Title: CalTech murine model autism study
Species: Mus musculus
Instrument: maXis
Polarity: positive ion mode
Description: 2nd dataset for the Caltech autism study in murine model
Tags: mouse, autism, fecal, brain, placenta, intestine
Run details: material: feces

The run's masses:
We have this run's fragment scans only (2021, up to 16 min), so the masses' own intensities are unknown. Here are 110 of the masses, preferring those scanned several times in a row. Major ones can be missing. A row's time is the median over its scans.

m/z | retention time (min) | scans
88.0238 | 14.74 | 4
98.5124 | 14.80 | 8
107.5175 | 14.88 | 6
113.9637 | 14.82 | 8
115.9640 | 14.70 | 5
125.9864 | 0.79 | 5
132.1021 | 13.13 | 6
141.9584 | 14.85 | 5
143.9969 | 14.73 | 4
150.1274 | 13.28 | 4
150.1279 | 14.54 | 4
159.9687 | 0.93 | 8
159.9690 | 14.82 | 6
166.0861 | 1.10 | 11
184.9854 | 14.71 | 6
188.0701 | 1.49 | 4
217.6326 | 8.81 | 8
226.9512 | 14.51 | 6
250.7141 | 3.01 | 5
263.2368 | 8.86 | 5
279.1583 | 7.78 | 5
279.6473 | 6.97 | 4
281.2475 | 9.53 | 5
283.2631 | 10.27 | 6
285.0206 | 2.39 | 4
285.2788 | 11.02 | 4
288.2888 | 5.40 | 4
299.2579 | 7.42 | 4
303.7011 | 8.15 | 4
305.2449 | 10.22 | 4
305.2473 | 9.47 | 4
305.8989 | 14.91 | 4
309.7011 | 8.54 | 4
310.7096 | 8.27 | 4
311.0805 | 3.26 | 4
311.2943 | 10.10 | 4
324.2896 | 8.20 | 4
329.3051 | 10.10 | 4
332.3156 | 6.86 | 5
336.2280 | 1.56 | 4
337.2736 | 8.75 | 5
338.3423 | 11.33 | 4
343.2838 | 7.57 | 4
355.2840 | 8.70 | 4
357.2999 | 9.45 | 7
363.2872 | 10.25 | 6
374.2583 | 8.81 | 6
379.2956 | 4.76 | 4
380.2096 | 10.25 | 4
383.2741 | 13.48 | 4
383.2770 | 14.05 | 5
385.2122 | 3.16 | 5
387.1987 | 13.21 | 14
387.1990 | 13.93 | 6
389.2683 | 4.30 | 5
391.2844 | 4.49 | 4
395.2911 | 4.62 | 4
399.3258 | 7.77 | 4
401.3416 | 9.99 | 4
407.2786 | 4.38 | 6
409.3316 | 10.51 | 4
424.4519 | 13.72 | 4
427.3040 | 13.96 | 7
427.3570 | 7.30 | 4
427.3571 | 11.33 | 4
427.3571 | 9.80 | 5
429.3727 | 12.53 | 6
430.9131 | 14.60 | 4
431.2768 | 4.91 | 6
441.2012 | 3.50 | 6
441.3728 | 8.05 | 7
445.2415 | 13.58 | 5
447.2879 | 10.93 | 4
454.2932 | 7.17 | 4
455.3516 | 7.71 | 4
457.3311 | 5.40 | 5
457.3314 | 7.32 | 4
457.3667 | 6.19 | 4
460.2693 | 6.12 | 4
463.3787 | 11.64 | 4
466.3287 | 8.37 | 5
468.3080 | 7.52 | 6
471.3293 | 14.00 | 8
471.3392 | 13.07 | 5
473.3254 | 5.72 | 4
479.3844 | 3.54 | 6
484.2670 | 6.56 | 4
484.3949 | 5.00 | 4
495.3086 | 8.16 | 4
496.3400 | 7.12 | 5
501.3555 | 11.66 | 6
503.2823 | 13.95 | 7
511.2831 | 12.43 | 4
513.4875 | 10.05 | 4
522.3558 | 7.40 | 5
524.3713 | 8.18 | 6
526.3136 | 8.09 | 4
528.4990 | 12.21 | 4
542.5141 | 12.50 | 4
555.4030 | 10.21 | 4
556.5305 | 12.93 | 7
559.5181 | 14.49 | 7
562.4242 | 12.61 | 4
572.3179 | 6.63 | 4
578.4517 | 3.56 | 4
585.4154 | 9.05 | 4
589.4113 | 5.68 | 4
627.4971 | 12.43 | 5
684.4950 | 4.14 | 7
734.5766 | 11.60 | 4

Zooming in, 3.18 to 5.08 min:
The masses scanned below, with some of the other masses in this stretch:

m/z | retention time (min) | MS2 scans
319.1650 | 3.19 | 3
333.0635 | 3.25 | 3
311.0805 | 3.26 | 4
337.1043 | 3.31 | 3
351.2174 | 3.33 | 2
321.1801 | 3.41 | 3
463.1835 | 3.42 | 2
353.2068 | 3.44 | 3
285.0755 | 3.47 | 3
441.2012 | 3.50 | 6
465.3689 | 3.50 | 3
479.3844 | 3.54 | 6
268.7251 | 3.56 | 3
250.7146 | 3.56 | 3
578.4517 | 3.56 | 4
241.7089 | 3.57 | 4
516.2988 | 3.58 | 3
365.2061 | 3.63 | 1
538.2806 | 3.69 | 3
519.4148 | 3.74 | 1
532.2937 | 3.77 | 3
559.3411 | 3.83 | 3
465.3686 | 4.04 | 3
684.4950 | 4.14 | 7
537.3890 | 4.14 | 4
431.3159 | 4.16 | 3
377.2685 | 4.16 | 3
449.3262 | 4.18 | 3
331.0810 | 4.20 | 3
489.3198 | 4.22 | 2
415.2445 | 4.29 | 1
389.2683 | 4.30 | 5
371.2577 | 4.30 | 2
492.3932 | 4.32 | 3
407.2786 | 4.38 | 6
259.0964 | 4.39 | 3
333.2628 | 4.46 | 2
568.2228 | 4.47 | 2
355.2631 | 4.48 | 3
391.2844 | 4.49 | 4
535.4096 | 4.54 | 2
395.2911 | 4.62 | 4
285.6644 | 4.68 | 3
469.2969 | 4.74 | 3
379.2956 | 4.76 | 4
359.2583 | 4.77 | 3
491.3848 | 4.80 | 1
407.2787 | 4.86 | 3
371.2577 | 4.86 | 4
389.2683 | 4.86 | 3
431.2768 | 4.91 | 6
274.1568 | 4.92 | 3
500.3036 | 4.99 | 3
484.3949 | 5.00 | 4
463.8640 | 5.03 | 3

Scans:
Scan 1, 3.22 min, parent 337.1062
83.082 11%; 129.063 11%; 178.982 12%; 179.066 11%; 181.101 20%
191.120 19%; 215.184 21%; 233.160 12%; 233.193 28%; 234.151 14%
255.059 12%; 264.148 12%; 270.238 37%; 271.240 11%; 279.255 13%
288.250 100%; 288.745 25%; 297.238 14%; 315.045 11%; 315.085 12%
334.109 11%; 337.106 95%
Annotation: Tentative composition C18H18NaO5+. This ion alone may not settle the call. Much of the strong signal is not assigned to this ion.

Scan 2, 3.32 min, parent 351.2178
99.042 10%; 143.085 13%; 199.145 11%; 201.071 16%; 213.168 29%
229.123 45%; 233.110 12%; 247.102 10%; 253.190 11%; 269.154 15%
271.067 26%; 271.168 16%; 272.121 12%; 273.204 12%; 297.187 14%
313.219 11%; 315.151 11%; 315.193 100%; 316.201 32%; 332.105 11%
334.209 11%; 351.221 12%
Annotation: C20H31O5+; most likely C20H30O5 as [M+H]+. No structure assigned.

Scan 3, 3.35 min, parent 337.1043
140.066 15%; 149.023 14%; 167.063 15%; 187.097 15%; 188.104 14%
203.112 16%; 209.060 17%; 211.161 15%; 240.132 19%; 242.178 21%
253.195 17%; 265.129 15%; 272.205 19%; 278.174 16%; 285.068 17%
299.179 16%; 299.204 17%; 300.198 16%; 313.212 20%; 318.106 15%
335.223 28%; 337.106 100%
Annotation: Tentative composition C18H18NaO5+. This ion alone may not settle the call. Much of the strong signal is not assigned to this ion.

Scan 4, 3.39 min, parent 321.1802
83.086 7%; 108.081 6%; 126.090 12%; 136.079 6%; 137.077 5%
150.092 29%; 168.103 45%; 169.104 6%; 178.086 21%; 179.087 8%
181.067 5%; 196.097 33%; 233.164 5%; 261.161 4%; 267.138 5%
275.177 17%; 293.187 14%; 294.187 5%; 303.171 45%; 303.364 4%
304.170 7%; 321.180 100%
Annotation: C17H25N2O4+; most likely C17H24N2O4 as [M+H]+. No structure assigned.
Peak formulas, by exact mass:
  321.180 C17H25N2O4+ (precursor)
  303.171 C17H23N2O3+ loss of H2O
  293.187 C16H25N2O3+ loss of CO
  275.177 C16H23N2O2+ loss of CH2O2
  261.161 C15H21N2O2+ loss of C2H4O2
  233.164 C14H21N2O+ loss of C3H4O3
  196.097 C10H14NO3+
  178.086 C10H12NO2+
  150.092 C9H12NO+
  108.081 C7H10N+
  83.086 C6H11+

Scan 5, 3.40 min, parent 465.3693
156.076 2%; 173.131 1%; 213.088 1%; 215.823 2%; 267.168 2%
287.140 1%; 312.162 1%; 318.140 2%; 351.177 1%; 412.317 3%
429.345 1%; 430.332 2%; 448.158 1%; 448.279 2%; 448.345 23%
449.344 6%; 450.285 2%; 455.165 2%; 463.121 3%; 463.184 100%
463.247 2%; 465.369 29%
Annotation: Tentative composition C27H49N2O4+. A better scan would help confirm this. Much of the strong signal is not assigned to this ion.

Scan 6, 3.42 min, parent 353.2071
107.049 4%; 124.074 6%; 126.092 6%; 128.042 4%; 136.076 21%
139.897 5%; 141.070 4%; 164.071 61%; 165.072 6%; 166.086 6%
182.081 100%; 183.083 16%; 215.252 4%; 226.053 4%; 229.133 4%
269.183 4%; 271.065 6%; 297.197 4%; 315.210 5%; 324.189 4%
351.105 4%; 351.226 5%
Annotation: Tentative composition C18H29N2O5+.
Peak formulas, by exact mass:
  182.081 C9H12NO3+
  166.086 C9H12NO2+
  164.071 C9H10NO2+
  136.076 C8H10NO+
  126.092 C7H12NO+
  124.074 C7H10NO+
  107.049 C7H7O+

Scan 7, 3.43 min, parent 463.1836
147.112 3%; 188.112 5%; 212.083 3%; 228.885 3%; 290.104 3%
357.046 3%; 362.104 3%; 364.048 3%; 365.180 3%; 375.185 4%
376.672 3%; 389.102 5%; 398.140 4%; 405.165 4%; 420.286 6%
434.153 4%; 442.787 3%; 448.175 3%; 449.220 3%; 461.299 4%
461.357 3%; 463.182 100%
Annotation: Composition C24H28N2NaO6+; not identified further. This ion alone may not settle the call.

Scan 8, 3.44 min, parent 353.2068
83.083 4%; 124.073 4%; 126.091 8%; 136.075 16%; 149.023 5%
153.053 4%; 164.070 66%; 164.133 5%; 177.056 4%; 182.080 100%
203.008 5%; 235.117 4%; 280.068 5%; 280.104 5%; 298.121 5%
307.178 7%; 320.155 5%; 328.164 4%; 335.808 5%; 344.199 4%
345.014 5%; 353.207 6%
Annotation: Tentative composition C18H29N2O5+.
Peak formulas, by exact mass:
  353.207 C18H29N2O5+ (precursor)
  182.080 C9H12NO3+
  164.070 C9H10NO2+
  153.053 C8H9O3+
  149.023 C8H5O3+
  136.075 C8H10NO+
  126.091 C7H12NO+

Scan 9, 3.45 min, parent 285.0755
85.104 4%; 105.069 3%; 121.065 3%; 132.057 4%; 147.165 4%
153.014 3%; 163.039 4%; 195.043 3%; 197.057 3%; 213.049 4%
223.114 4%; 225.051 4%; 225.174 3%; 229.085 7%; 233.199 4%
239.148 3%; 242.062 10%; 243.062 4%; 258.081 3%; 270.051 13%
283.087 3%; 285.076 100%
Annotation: C16H13O5+; most likely C16H12O5 as [M+H]+. No structure assigned.

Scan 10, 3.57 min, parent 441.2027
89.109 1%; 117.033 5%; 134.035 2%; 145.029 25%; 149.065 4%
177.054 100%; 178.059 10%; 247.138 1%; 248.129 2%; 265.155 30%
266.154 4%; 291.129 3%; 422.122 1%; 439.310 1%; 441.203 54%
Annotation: Neutral formula C24H28N2O6 ([M+H]+); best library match Diferuloyl putrescine, SMILES COc1cc(C=CC(=O)NCCCCNC(=O)C=Cc2ccc(O)c(OC)c2)ccc1O.
Peak formulas, by exact mass:
  441.203 C24H29N2O6+ (precursor)
  266.154 C18H20NO+
  265.155 C14H21N2O3+ (piece *NCCCCNC(=O)C=Cc1ccc(O)c(OC)c1)
  248.129 C14H18NO3+ (piece *CCCCNC(=O)C=Cc1ccc(O)c(OC)c1)
  177.054 C10H9O3+ feruloyl acylium
  145.029 C9H5O2+
  117.033 C8H5O+

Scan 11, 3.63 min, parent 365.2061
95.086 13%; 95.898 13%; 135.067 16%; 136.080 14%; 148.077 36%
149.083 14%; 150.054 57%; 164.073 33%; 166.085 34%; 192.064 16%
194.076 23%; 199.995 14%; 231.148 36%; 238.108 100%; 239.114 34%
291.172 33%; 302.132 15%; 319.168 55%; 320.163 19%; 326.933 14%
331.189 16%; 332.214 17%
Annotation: Tentative composition C19H29N2O5+. A better scan would help confirm this.
Peak formulas, by exact mass:
  291.172 C16H23N2O3+ loss of C3H6O2
  238.108 C12H16NO4+
  231.148 C14H19N2O+
  192.064 C10H10NO3+
  166.085 C9H12NO2+
  150.054 C8H8NO2+
  148.077 C9H10NO+
  95.086 C7H11+

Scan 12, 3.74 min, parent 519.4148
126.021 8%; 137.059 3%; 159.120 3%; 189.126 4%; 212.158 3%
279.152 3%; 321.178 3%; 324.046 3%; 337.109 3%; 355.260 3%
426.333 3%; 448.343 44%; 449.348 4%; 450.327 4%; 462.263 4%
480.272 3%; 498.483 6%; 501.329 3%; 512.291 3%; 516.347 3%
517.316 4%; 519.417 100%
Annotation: Tentative formulas, best first: C31H55N2O4+, score 0.13.

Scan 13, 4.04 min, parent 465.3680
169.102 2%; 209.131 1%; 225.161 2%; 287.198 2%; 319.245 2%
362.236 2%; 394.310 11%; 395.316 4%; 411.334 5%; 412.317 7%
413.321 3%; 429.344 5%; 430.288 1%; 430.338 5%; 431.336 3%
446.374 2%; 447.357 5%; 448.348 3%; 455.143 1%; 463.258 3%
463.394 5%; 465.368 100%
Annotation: [M+H]+ of C27H48N2O4; a weak lead is 1,3-diaminopropane-CA, CC(CCC(=O)NCCCN)C1CCC2C3C(O)CC4CC(O)CCC4(C)C3CC(O)C12C or something close to it.
Ranked candidates:
  1,3-diaminopropane-CA, CC(CCC(=O)NCCCN)C1CCC2C3C(O)CC4CC(O)CCC4(C)C3CC(O)C12C as [M+H]+ (0.19)
  CC(CCC(=O)NC1CC1)C1CCC2C3C(O)CC4CC(O)CCC4(C)C3CC(O)C12C as [M+NH4]+ (0.12)
  CNCCNC(=O)CCC(C)C1CCC2C3C(O)CC4CC(O)CCC4(C)C3CC(O)C12C as [M+H]+ (0.09)
  C=CCNC(=O)CCC(C)C1CCC2C3C(O)CC4CC(O)CCC4(C)C3CC(O)C12C as [M+NH4]+ (0.06)
  CC(CCC(=O)NCCCN)C1CCC2C3C(O)C(O)C4CC(O)CCC4(C)C3CCC12C as [M+H]+ (in silico) (0.03)
  not listed (0.51)
Peak formulas, by exact mass:
  465.368 C27H49N2O4+ (precursor)
  447.357 C27H47N2O3+ loss of H2O
  429.344 C27H45N2O2+ loss of 2 H2O
  412.317 C27H42NO2+ loss of 2 H2O + NH3
  395.316 C24H43O4+ loss of C3H6N2
  394.310 C27H40NO+
  287.198 C14H27N2O4+
  225.161 C12H21N2O2+
  209.131 C16H17+
  169.102 C13H13+

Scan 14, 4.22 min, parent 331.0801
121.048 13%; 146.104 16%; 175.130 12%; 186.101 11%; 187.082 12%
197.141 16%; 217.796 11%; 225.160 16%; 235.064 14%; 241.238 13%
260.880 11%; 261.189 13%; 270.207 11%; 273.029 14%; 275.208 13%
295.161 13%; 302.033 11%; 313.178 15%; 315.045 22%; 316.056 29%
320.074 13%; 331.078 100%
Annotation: Tentative composition C17H15O7+. Much of the strong signal is not assigned to this ion.

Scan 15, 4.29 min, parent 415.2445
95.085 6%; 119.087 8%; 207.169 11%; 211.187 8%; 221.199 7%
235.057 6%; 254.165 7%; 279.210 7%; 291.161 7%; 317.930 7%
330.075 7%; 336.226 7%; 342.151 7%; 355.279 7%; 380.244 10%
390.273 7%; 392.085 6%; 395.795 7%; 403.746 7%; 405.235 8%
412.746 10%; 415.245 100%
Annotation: Composition C23H36NaO5+; not identified further. This ion alone may not settle the call.

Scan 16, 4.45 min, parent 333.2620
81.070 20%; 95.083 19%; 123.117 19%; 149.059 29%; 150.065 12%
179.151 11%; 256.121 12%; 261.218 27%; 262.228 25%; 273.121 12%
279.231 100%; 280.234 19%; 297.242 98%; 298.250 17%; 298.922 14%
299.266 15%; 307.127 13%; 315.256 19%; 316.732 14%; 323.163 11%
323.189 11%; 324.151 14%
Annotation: C18H37O5+; most likely C18H36O5 as [M+H]+. No structure assigned. A better scan would help confirm this.
Peak formulas, by exact mass:
  297.242 C18H33O3+ loss of 2 H2O
  279.231 C18H31O2+ loss of 3 H2O
  123.117 C9H15+
  81.070 C6H9+

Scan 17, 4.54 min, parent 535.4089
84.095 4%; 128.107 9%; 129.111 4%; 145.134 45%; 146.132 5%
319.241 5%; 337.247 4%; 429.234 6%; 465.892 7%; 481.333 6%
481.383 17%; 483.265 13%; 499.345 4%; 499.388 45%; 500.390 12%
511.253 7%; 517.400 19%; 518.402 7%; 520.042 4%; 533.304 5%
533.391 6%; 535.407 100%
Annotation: Precursor loses H2O to 517.400, 2 H2O to 499.388. Low-mass fragments fit 145.134 C7H17N2O+.

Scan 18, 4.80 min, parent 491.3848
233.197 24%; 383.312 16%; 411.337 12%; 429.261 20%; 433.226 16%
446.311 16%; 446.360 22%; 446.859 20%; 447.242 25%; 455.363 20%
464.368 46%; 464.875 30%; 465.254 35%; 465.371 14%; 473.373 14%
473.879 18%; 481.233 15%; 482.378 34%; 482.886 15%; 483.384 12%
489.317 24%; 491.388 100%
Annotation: Precursor loses H2O to 473.373, 2 H2O to 455.363.

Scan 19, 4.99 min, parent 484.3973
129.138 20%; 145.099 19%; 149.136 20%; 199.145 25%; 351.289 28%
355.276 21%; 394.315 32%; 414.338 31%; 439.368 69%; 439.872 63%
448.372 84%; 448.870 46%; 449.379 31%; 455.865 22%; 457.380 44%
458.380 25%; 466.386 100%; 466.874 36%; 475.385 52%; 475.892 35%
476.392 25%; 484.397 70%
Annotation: Precursor loses H2O to 466.386. Low-mass fragments fit 129.138 C7H17N2+.

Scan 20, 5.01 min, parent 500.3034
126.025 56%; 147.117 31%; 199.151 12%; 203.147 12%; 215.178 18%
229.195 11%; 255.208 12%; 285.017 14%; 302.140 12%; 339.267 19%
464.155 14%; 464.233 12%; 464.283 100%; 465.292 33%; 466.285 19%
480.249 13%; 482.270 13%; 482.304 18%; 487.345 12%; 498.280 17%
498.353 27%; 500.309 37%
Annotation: [M+H]+ of C26H45NO6S; a weak lead is Taurodeoxycholic acid, CC(CCC(=O)NCCS(=O)(=O)O)C1CCC2C3CCC4CC(O)CCC4(C)C3CC(O)C12C or something close to it.
Ranked candidates for C26H45NO6S [M+H]+:
  Taurodeoxycholic acid, CC(CCC(=O)NCCS(=O)(=O)O)C1CCC2C3CCC4CC(O)CCC4(C)C3CC(O)C12C (0.26)
  CC(CCC(=O)NCCS(=O)(=O)O)C1CCC2C1C(C)CC1C2C(O)CC2CC(O)CCC21C (0.06)
  CC(CCC(=O)NCCS(=O)(=O)O)C1CCC2C3C(O)CC4C(O)CCCC4(C)C3CCC12C (0.06)
  not listed (0.62)
Peak formulas, by exact mass:
  464.283 C26H42NO4S+ loss of 2 H2O
  339.267 C24H35O+
  302.140 C14H24NO4S+
  229.195 C17H25+
  215.178 C16H23+
  203.147 C11H23OS+
  199.151 C12H23S+
  147.117 C11H15+

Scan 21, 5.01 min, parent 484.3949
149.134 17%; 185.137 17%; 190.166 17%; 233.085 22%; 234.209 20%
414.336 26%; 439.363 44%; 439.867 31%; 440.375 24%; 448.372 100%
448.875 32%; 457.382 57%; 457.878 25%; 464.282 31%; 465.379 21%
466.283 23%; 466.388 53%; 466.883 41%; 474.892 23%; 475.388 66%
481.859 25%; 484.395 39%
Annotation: Precursor loses HCN to 457.382, 2 H2O to 448.372.

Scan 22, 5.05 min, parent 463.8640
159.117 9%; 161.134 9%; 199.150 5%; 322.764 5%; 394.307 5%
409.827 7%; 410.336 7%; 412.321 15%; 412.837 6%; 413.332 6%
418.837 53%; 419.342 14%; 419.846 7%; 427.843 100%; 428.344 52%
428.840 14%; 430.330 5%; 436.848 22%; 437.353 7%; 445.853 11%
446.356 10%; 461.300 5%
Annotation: Precursor loses H2O to 445.853, 2 H2O to 427.843. Low-mass fragments fit 159.117 C12H15+.

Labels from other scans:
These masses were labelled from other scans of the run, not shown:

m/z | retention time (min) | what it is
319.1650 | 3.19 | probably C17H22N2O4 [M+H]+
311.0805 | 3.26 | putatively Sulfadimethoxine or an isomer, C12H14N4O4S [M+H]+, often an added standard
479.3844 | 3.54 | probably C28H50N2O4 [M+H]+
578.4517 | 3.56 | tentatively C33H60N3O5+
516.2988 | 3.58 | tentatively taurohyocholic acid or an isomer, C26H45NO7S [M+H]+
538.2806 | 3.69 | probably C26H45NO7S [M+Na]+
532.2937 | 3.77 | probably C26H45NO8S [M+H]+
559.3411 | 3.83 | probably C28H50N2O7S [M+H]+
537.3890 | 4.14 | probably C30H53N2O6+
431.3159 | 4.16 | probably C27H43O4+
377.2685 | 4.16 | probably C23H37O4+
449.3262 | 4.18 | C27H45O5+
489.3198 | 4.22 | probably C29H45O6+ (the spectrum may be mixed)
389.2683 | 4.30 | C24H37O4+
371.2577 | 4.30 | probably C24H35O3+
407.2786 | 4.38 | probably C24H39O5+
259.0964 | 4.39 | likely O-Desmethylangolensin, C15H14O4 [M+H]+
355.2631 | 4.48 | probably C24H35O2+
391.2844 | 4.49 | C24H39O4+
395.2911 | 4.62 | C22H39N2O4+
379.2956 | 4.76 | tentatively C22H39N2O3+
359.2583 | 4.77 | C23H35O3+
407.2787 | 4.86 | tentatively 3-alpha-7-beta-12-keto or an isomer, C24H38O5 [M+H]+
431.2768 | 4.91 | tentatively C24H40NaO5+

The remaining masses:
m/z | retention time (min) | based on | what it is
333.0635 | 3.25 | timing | probably [M+Na]+ of the molecule that gives 311.0805 (putatively Sulfadimethoxine or an isomer), often an added standard
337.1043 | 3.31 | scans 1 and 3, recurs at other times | tentatively C18H18NaO5+ (the spectrum may be mixed) (perhaps background, or a peak's tail)
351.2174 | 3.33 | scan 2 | probably C20H30O5 [M+H]+
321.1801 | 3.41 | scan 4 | probably C17H24N2O4 [M+H]+
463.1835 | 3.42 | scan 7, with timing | probably [M+Na]+ of the molecule that gives 441.2012 (putatively Diferuloyl putrescine)
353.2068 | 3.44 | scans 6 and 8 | tentatively C18H29N2O5+
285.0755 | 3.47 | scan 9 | probably C16H12O5 [M+H]+
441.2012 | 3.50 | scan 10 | putatively Diferuloyl putrescine, C24H28N2O6 [M+H]+
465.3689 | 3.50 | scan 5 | tentatively C27H49N2O4+ (the spectrum may be mixed)
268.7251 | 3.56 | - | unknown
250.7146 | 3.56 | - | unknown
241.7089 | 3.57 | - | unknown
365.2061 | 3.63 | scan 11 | tentatively C19H29N2O5+
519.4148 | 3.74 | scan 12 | unknown
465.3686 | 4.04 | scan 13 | tentatively 1,3-diaminopropane-CA or an isomer, C27H48N2O4 [M+H]+
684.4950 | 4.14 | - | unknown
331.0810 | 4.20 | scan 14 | tentatively C17H15O7+ (the spectrum may be mixed)
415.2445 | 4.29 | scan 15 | probably C23H36NaO5+
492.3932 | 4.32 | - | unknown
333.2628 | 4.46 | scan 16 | probably C18H36O5 [M+H]+
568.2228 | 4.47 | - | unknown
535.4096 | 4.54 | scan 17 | unknown
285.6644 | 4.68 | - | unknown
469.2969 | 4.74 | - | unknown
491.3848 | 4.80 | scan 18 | unknown
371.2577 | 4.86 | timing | probably [M+H-2H2O]+ of the molecule that gives 407.2787 (tentatively 3-alpha-7-beta-12-keto or an isomer)
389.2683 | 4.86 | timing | probably [M+H-H2O]+ of the molecule that gives 407.2787 (tentatively 3-alpha-7-beta-12-keto or an isomer)
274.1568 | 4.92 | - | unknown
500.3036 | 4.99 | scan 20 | tentatively Taurodeoxycholic acid or an isomer, C26H45NO6S [M+H]+
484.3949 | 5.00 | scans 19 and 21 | unknown
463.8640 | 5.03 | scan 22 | unknown

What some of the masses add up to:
- At 3.26 min, 2 masses probably come from one molecule, putatively Sulfadimethoxine or an isomer (C12H14N4O4S), often an added standard: 311.0805 [M+H]+ and 333.0635 [M+Na]+.
- At 3.50 min, 2 masses probably come from one molecule, putatively Diferuloyl putrescine (C24H28N2O6): 441.2012 [M+H]+ and 463.1835 [M+Na]+.
- At 4.86 min, 3 masses probably come from one molecule, tentatively 3-alpha-7-beta-12-keto or an isomer (C24H38O5): 407.2787 [M+H]+, 389.2683 [M+H-H2O]+ and 371.2577 [M+H-2H2O]+.